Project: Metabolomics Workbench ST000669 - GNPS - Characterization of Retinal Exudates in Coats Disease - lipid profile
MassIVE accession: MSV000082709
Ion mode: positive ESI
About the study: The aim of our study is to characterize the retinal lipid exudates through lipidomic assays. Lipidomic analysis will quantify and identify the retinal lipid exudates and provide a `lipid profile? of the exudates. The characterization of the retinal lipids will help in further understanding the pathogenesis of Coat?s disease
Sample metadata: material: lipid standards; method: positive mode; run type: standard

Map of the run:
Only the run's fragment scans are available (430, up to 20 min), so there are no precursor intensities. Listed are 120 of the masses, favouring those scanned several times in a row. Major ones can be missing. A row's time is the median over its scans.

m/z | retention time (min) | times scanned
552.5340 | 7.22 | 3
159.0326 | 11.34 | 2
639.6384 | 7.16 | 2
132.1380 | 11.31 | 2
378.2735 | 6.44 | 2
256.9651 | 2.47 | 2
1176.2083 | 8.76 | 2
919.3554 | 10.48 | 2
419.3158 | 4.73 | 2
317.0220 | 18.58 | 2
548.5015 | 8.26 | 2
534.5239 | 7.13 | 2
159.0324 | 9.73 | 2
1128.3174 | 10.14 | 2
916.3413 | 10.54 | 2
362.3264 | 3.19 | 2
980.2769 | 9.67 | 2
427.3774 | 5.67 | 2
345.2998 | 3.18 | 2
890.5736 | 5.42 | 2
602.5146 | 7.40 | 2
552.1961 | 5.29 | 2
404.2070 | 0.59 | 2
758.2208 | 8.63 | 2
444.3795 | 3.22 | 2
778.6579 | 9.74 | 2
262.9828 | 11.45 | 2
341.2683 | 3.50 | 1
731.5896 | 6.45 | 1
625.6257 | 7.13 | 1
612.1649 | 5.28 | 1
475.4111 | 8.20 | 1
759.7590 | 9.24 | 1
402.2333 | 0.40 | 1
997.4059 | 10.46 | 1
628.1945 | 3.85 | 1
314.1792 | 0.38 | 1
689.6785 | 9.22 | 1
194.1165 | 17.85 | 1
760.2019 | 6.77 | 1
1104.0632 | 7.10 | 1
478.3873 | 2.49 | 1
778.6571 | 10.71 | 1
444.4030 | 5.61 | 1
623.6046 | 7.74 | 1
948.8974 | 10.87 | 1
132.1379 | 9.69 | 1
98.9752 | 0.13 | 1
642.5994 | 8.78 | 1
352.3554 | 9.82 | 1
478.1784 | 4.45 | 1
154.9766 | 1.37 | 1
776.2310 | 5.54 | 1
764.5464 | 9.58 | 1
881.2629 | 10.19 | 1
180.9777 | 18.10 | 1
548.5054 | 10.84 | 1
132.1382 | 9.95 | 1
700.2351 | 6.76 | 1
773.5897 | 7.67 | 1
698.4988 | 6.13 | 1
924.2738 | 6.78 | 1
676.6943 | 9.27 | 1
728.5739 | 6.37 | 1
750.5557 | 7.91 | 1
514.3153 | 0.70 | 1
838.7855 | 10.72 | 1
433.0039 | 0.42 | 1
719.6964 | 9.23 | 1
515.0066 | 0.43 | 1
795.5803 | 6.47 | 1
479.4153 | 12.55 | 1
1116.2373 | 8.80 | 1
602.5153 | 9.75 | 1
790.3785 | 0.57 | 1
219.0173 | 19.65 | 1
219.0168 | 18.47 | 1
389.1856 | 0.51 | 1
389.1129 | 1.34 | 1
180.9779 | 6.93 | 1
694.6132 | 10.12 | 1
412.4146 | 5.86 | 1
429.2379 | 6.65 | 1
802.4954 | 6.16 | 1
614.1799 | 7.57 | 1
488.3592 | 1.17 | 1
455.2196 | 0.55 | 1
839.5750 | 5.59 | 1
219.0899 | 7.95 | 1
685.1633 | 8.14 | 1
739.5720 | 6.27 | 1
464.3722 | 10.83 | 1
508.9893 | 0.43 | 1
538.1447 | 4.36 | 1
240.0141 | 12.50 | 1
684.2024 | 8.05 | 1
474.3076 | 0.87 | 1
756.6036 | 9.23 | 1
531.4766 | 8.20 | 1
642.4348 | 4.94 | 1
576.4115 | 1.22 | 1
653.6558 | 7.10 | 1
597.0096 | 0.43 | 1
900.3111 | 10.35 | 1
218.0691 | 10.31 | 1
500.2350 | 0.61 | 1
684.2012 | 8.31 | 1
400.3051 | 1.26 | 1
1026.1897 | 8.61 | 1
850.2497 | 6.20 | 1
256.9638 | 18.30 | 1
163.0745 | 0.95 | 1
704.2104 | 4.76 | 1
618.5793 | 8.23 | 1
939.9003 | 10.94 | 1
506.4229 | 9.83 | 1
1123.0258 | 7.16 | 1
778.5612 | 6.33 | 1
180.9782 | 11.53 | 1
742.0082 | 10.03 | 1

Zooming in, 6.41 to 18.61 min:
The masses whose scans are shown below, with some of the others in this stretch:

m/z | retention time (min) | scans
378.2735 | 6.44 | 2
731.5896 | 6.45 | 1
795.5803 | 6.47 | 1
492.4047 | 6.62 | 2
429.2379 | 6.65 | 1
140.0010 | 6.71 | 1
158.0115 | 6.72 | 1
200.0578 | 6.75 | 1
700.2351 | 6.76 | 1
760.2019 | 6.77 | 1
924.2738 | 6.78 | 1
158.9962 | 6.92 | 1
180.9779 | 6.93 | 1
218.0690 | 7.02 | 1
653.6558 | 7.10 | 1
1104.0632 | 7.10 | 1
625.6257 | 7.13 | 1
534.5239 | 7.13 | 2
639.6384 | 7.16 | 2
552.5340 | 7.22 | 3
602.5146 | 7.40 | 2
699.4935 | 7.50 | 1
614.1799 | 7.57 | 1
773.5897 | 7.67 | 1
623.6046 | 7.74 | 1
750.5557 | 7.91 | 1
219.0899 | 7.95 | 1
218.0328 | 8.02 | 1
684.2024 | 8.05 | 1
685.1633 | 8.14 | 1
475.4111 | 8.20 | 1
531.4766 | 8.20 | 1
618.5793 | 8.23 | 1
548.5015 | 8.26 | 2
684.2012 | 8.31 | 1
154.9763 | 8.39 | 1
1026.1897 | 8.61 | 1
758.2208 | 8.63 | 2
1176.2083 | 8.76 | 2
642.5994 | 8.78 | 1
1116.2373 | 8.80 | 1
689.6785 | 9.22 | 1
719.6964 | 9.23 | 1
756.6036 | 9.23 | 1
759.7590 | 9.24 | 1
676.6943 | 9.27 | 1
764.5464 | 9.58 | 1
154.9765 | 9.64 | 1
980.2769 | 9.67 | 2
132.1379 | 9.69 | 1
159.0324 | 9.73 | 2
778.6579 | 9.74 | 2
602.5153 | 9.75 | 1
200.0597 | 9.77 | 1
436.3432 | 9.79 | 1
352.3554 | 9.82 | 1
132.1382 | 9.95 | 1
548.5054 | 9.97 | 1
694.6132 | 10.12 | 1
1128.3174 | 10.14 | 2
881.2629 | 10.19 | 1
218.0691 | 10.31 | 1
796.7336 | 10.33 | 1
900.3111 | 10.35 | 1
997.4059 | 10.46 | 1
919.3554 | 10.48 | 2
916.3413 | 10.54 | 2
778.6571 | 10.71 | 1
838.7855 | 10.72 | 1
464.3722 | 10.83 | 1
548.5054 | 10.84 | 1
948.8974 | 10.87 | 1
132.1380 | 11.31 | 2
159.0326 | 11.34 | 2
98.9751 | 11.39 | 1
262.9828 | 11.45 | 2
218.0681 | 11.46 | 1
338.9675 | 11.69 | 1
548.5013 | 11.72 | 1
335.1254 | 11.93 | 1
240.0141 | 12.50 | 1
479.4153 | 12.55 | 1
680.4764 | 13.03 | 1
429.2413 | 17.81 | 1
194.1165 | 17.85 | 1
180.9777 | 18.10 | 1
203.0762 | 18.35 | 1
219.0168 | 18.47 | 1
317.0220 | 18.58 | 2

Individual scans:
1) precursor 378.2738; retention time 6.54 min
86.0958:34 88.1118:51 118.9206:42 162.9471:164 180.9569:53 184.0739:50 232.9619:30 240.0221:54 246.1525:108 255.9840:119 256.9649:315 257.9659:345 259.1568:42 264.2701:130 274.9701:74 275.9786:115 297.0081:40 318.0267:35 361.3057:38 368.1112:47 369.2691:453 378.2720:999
Fragments with one fitting formula: 88.1118 C5H14N+, 86.0958 C5H12N+.

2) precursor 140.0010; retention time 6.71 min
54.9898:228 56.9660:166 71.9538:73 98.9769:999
Likely inorganic or metal-containing ion. Estimated probability 0.80.

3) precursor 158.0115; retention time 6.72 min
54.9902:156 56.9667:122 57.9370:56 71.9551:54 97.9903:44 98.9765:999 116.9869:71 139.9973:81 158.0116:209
Likely inorganic or metal-containing ion. Estimated probability 0.80.

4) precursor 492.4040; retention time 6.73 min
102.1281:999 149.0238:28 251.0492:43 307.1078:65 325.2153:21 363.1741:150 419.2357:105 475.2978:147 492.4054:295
Fragments with one fitting formula: 102.1281 C6H16N+. Candidate ion formulas, none certain: C30H54NO4+, score 0.26.

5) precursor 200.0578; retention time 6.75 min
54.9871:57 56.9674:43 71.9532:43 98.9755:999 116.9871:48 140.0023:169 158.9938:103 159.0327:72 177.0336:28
Probably not a sample metabolite as such: calcium adduct ion, CaC7H14NO3+. Estimated probability 0.58.

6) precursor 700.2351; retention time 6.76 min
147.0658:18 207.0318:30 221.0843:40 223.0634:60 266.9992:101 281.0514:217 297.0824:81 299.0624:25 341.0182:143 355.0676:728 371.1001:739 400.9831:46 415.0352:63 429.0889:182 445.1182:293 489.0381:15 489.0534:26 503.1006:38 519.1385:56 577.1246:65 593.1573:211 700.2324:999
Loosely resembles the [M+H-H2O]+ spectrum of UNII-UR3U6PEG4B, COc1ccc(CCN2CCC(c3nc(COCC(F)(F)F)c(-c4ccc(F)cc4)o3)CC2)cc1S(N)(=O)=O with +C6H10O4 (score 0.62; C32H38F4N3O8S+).

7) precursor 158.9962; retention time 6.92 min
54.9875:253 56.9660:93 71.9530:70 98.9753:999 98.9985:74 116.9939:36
Likely inorganic or metal-containing ion. Estimated probability 0.80.

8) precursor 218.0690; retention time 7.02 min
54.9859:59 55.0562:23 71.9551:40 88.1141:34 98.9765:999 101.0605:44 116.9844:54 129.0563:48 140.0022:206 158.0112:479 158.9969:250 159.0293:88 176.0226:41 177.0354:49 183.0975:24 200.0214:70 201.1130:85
Probably not a sample metabolite as such: calcium adduct ion, CaC7H16NO4+. Estimated probability 0.62.

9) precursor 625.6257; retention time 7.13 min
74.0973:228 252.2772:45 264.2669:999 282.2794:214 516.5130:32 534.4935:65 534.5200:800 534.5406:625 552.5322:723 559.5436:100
Candidate ion formulas, none certain: C39H81N2O3+, score 0.58. Top candidate: [M+H]+ of C39H80N2O3. Assuming C39H81N2O3+: peaks explained: 552.5322 C35H70NO3+, 282.2794 C18H36NO+, 264.2669 C18H34N+, 74.0973 C4H12N+.

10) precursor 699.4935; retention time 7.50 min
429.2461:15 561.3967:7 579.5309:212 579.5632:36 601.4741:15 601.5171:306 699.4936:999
C37H73NaO8P+; most likely C37H73O8P as [M+Na]+. No structure assigned. Estimated probability 0.80.
Assigned peaks: 579.5309 = C35H72NaO4+; 601.5171 = C37H70NaO4+ (H3PO4 lost); 699.4936 = C37H73NaO8P+ precursor

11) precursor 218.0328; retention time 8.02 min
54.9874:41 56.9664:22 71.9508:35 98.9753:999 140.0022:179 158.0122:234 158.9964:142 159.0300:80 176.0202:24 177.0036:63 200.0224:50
Probably not a sample metabolite as such: calcium adduct ion, CaC6H12NO5+. Estimated probability 0.62.

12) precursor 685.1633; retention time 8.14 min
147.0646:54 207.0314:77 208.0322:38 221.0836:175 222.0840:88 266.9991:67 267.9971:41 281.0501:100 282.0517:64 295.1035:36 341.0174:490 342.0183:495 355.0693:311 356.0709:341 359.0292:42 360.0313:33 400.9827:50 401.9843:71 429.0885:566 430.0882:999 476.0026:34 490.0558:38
Likely siloxane background ion. Estimated probability 0.95.

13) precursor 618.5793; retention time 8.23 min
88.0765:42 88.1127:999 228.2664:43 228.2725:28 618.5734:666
Candidate ion formulas, none certain: C40H76NO3+, score 0.63. Assuming C40H76NO3+: fragments: 228.2664 C15H34N+, 88.1127 C5H14N+, 88.0765 C4H10NO+.

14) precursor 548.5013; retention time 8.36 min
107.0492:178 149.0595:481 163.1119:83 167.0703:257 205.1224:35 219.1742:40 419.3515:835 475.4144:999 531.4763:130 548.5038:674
Tentatively Irganox 1076, CCCCCCCCCCCCCCCCCCOC(=O)CCc1cc(C(C)(C)C)c(O)c(C(C)(C)C)c1 or a related isomer (C35H62O3, [M+NH4]+). Estimated probability 0.53.
Assigned peaks: 107.0492 = C7H7O+; 149.0595 = C9H9O2+; 163.1119 = C11H15O+; 167.0703 = C9H11O3+; 219.1742 = C15H23O+; 419.3515 = C27H47O3+; 475.4144 = C31H55O3+ (C4H11N lost); 531.4763 = C35H63O3+ (NH3 lost); 548.5038 = C35H66NO3+ precursor

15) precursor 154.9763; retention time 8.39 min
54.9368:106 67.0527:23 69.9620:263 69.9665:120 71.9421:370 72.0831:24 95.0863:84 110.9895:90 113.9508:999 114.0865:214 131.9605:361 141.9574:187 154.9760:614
Likely inorganic or metal-containing ion. Estimated probability 0.80.

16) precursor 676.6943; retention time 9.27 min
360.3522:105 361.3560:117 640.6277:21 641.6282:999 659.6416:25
Likely inorganic or metal-containing ion. Estimated probability 0.80.

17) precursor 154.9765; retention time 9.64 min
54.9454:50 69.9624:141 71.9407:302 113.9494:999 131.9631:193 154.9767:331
Likely inorganic or metal-containing ion. Estimated probability 0.80.

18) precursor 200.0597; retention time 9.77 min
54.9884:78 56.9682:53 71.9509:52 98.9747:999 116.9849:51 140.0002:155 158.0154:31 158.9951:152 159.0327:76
Probably not a sample metabolite as such: calcium adduct ion, CaC7H14NO3+. Estimated probability 0.58.

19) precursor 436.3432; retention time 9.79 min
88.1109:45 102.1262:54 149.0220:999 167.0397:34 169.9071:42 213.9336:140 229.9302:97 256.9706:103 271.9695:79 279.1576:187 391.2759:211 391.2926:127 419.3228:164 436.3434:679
C26H46NO4+; most likely C26H42O4 as [M+NH4]+. No structure assigned. Estimated probability 0.86.
Assigned peaks: 149.0220 = C8H5O3+; 279.1576 = C16H23O4+; 436.3434 = C26H46NO4+ precursor

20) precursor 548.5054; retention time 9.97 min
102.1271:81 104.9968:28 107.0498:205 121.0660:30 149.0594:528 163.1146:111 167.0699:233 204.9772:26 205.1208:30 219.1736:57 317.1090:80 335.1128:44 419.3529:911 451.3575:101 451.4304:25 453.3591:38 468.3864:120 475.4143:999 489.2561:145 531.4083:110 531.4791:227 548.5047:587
Likely Irganox 1076, CCCCCCCCCCCCCCCCCCOC(=O)CCc1cc(C(C)(C)C)c(O)c(C(C)(C)C)c1 or a close isomer (C35H62O3, [M+NH4]+). Estimated probability 0.85.
Assigned peaks: 107.0498 = C7H7O+; 149.0594 = C9H9O2+; 167.0699 = C9H11O3+; 219.1736 = C15H23O+; 419.3529 = C27H47O3+; 475.4143 = C31H55O3+ (C4H11N lost); 531.4791 = C35H63O3+ (NH3 lost); 548.5047 = C35H66NO3+ precursor
Candidates for C35H62O3 [M+NH4]+, with the chance of each: Irganox 1076, CCCCCCCCCCCCCCCCCCOC(=O)CCc1cc(C(C)(C)C)c(O)c(C(C)(C)C)c1 (38%); octadecyl 3-(2,3-ditert-butyl-4-hydroxyphenyl)propanoate, CCCCCCCCCCCCCCCCCCOC(=O)CCc1ccc(O)c(C(C)(C)C)c1C(C)(C)C (3%); none of these (59%)

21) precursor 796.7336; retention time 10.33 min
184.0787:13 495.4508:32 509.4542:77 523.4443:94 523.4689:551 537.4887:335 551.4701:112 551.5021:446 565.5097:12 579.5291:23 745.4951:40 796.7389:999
Ion formula probably C49H98NO6+.
Assigned peaks: 509.4542 = C32H61O4+; 523.4689 = C33H63O4+; 537.4887 = C34H65O4+; 551.5021 = C35H67O4+; 579.5291 = C37H71O4+; 796.7389 = C49H98NO6+ precursor

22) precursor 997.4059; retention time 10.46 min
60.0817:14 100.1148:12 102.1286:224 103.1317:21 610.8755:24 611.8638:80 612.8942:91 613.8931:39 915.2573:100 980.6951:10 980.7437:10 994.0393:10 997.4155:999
Fragments with one fitting formula: 102.1286 C6H16N+, 60.0817 C3H10N+.

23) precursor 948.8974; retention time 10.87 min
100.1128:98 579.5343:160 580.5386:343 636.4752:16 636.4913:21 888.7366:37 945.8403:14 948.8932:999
Ion formula probably C60H118NO6+. Estimated probability 0.72.
Assigned peaks: 579.5343 = C37H71O4+; 948.8932 = C60H118NO6+ precursor

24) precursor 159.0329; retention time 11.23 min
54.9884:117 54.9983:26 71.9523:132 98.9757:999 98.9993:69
Likely inorganic or metal-containing ion. Estimated probability 0.80.

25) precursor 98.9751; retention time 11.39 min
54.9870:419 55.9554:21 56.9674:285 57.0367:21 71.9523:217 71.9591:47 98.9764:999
Likely inorganic or metal-containing ion. Estimated probability 0.80.

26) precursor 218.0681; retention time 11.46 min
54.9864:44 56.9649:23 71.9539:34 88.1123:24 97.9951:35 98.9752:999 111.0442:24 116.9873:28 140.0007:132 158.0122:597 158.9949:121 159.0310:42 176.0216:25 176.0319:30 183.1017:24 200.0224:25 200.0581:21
Probably not a sample metabolite as such: calcium adduct ion, CaC5H17NO4Na+. Estimated probability 0.55.

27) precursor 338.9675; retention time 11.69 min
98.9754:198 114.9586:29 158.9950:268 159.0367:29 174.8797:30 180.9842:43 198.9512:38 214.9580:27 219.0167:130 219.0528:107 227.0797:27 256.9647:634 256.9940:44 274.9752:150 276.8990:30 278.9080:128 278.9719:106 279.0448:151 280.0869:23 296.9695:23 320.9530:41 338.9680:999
Likely inorganic or metal-containing ion. This scan alone may not settle the call. Estimated probability 0.69.

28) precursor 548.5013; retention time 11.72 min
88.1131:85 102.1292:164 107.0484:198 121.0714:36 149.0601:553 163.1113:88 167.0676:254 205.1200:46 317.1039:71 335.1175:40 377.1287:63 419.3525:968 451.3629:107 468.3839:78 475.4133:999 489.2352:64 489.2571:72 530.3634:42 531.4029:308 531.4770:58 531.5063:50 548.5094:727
Candidate ion formulas, none certain: C35H66NO3+, score 0.62. Assuming C35H66NO3+: fragment formulas: 531.4770 C35H63O3+, 475.4133 C31H55O3+, 419.3525 C27H47O3+, 163.1113 C11H15O+, 149.0601 C9H9O2+, 107.0484 C7H7O+, 102.1292 C6H16N+, 88.1131 C5H14N+.

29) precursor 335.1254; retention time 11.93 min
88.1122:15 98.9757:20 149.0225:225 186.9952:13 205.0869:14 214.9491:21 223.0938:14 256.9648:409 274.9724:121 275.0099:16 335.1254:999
Composition C19H20NaO4+; not identified further. Another ion of the same compound would help confirm this.

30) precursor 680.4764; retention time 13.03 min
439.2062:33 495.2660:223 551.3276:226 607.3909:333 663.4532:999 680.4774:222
[M+NH4]+ of C42H63O4P, probably Tris(2,4-di-tert-butylphenyl)phosphate, CC(C)(C)c1ccc(OP(=O)(Oc2ccc(C(C)(C)C)cc2C(C)(C)C)Oc2ccc(C(C)(C)C)cc2C(C)(C)C)c(C(C)(C)C)c1. Estimated probability 0.73.
Assigned peaks: 495.2660 = C30H40O4P+; 551.3276 = C34H48O4P+; 607.3909 = C38H56O4P+ (C4H11N lost); 663.4532 = C42H64O4P+ (NH3 lost); 680.4774 = C42H67NO4P+ precursor
Candidates for C42H63O4P [M+NH4]+, with the chance of each: Tris(2,4-di-tert-butylphenyl)phosphate, CC(C)(C)c1ccc(OP(=O)(Oc2ccc(C(C)(C)C)cc2C(C)(C)C)Oc2ccc(C(C)(C)C)cc2C(C)(C)C)c(C(C)(C)C)c1 (73%); tris(3,5-ditert-butylphenyl) phosphate, CC(C)(C)c1cc(OP(=O)(Oc2cc(C(C)(C)C)cc(C(C)(C)C)c2)Oc2cc(C(C)(C)C)cc(C(C)(C)C)c2)cc(C(C)(C)C)c1 (4%); none of these (23%)

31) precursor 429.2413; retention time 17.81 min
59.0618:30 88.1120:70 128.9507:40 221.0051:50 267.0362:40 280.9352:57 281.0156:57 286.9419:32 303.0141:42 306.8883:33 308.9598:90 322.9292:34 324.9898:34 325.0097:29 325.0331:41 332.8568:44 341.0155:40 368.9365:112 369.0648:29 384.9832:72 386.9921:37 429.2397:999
Fragments with one fitting formula: 88.1120 C5H14N+, 59.0618 C2H7N2+.

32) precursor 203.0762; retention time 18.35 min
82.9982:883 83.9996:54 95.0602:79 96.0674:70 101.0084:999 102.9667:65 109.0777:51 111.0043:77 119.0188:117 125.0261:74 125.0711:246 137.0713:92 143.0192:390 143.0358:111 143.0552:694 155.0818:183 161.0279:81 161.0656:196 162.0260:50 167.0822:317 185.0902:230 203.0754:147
Losses from the precursor: C2H2O to 161.0656, C2H4O2 to 143.0552.

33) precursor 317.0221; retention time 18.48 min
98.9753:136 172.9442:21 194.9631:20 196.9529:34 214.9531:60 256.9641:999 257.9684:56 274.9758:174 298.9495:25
Likely inorganic or metal-containing ion. Estimated probability 0.80.

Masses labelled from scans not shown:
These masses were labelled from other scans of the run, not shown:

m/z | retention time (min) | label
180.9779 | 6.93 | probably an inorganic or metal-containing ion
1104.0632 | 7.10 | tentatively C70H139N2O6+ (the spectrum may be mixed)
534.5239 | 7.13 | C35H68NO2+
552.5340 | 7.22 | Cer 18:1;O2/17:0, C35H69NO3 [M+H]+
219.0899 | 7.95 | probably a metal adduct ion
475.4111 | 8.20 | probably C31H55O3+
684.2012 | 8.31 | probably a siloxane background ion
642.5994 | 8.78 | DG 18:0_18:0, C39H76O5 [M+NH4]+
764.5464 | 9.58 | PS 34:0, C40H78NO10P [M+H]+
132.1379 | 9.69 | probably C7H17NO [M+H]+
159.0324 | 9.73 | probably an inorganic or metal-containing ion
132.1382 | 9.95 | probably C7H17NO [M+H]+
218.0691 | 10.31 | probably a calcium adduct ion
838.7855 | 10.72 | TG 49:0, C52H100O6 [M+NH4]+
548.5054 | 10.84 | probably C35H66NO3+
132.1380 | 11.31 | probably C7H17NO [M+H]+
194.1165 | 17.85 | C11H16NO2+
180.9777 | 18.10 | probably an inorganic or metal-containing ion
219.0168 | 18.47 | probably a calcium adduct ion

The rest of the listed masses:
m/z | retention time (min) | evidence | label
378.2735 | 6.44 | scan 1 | no label
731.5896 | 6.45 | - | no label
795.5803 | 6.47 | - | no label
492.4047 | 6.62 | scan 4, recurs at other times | no label (perhaps background, or a peak's tail)
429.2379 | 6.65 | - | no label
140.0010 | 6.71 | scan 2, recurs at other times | probably an inorganic or metal-containing ion (perhaps background, or a peak's tail)
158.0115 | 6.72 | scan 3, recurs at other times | probably an inorganic or metal-containing ion (perhaps background, or a peak's tail)
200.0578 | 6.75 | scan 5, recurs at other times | probably a calcium adduct ion (perhaps background, or a peak's tail)
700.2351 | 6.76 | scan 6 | no label
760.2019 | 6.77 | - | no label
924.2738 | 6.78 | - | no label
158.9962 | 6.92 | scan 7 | probably an inorganic or metal-containing ion
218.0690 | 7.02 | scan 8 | probably a calcium adduct ion
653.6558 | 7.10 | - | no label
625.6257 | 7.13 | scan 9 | no label
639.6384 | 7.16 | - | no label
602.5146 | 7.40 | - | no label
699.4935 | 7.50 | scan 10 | probably C37H73O8P [M+Na]+
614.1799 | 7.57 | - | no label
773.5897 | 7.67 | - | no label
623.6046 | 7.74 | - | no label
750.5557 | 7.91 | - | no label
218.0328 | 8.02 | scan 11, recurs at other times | probably a calcium adduct ion (perhaps background, or a peak's tail)
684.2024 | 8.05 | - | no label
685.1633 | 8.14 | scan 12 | probably a siloxane background ion
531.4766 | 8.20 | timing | probably [M+H]+ of the molecule that gives 548.5015 (tentatively Irganox 1076 or an isomer), usually a lab contaminant
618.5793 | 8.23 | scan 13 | no label
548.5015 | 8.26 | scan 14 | tentatively Irganox 1076 or an isomer, C35H62O3 [M+NH4]+, usually a lab contaminant
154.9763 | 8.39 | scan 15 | probably an inorganic or metal-containing ion
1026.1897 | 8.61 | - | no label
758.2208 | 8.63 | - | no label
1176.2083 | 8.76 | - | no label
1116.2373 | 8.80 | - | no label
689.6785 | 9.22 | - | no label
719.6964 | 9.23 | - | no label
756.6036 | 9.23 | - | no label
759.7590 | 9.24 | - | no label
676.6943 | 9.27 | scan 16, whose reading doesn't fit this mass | no label
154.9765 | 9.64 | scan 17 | probably an inorganic or metal-containing ion
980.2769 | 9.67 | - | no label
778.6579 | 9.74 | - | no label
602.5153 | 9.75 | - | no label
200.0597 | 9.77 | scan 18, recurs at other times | probably a calcium adduct ion (perhaps background, or a peak's tail)
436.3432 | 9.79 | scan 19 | probably C26H42O4 [M+NH4]+
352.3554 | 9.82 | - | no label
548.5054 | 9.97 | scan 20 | likely Irganox 1076 or an isomer, C35H62O3 [M+NH4]+, usually a lab contaminant
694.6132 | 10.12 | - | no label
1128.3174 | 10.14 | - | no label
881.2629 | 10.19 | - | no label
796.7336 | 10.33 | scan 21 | tentatively C49H98NO6+
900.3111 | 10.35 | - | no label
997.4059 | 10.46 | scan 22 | no label
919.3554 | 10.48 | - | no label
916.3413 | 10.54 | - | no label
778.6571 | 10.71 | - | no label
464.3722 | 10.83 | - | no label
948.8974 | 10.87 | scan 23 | tentatively C60H118NO6+
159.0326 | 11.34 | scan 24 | probably an inorganic or metal-containing ion
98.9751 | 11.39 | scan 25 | probably an inorganic or metal-containing ion
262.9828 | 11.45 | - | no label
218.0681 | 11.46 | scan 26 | probably a calcium adduct ion
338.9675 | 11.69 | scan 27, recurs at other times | probably an inorganic or metal-containing ion (perhaps background, or a peak's tail)
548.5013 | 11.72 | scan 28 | no label
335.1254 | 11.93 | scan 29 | probably C19H20NaO4+
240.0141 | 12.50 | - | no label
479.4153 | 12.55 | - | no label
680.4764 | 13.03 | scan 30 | likely Tris(2,4-di-tert-butylphenyl)phosphate, C42H63O4P [M+NH4]+, usually a lab contaminant
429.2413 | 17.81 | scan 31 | no label
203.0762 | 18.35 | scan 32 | no label
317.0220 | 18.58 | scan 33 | probably an inorganic or metal-containing ion

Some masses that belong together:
- At 8.26 min, 2 masses probably come from one molecule, tentatively Irganox 1076 or an isomer (C35H62O3), usually a lab contaminant: 548.5015 [M+NH4]+ and 531.4766 [M+H]+.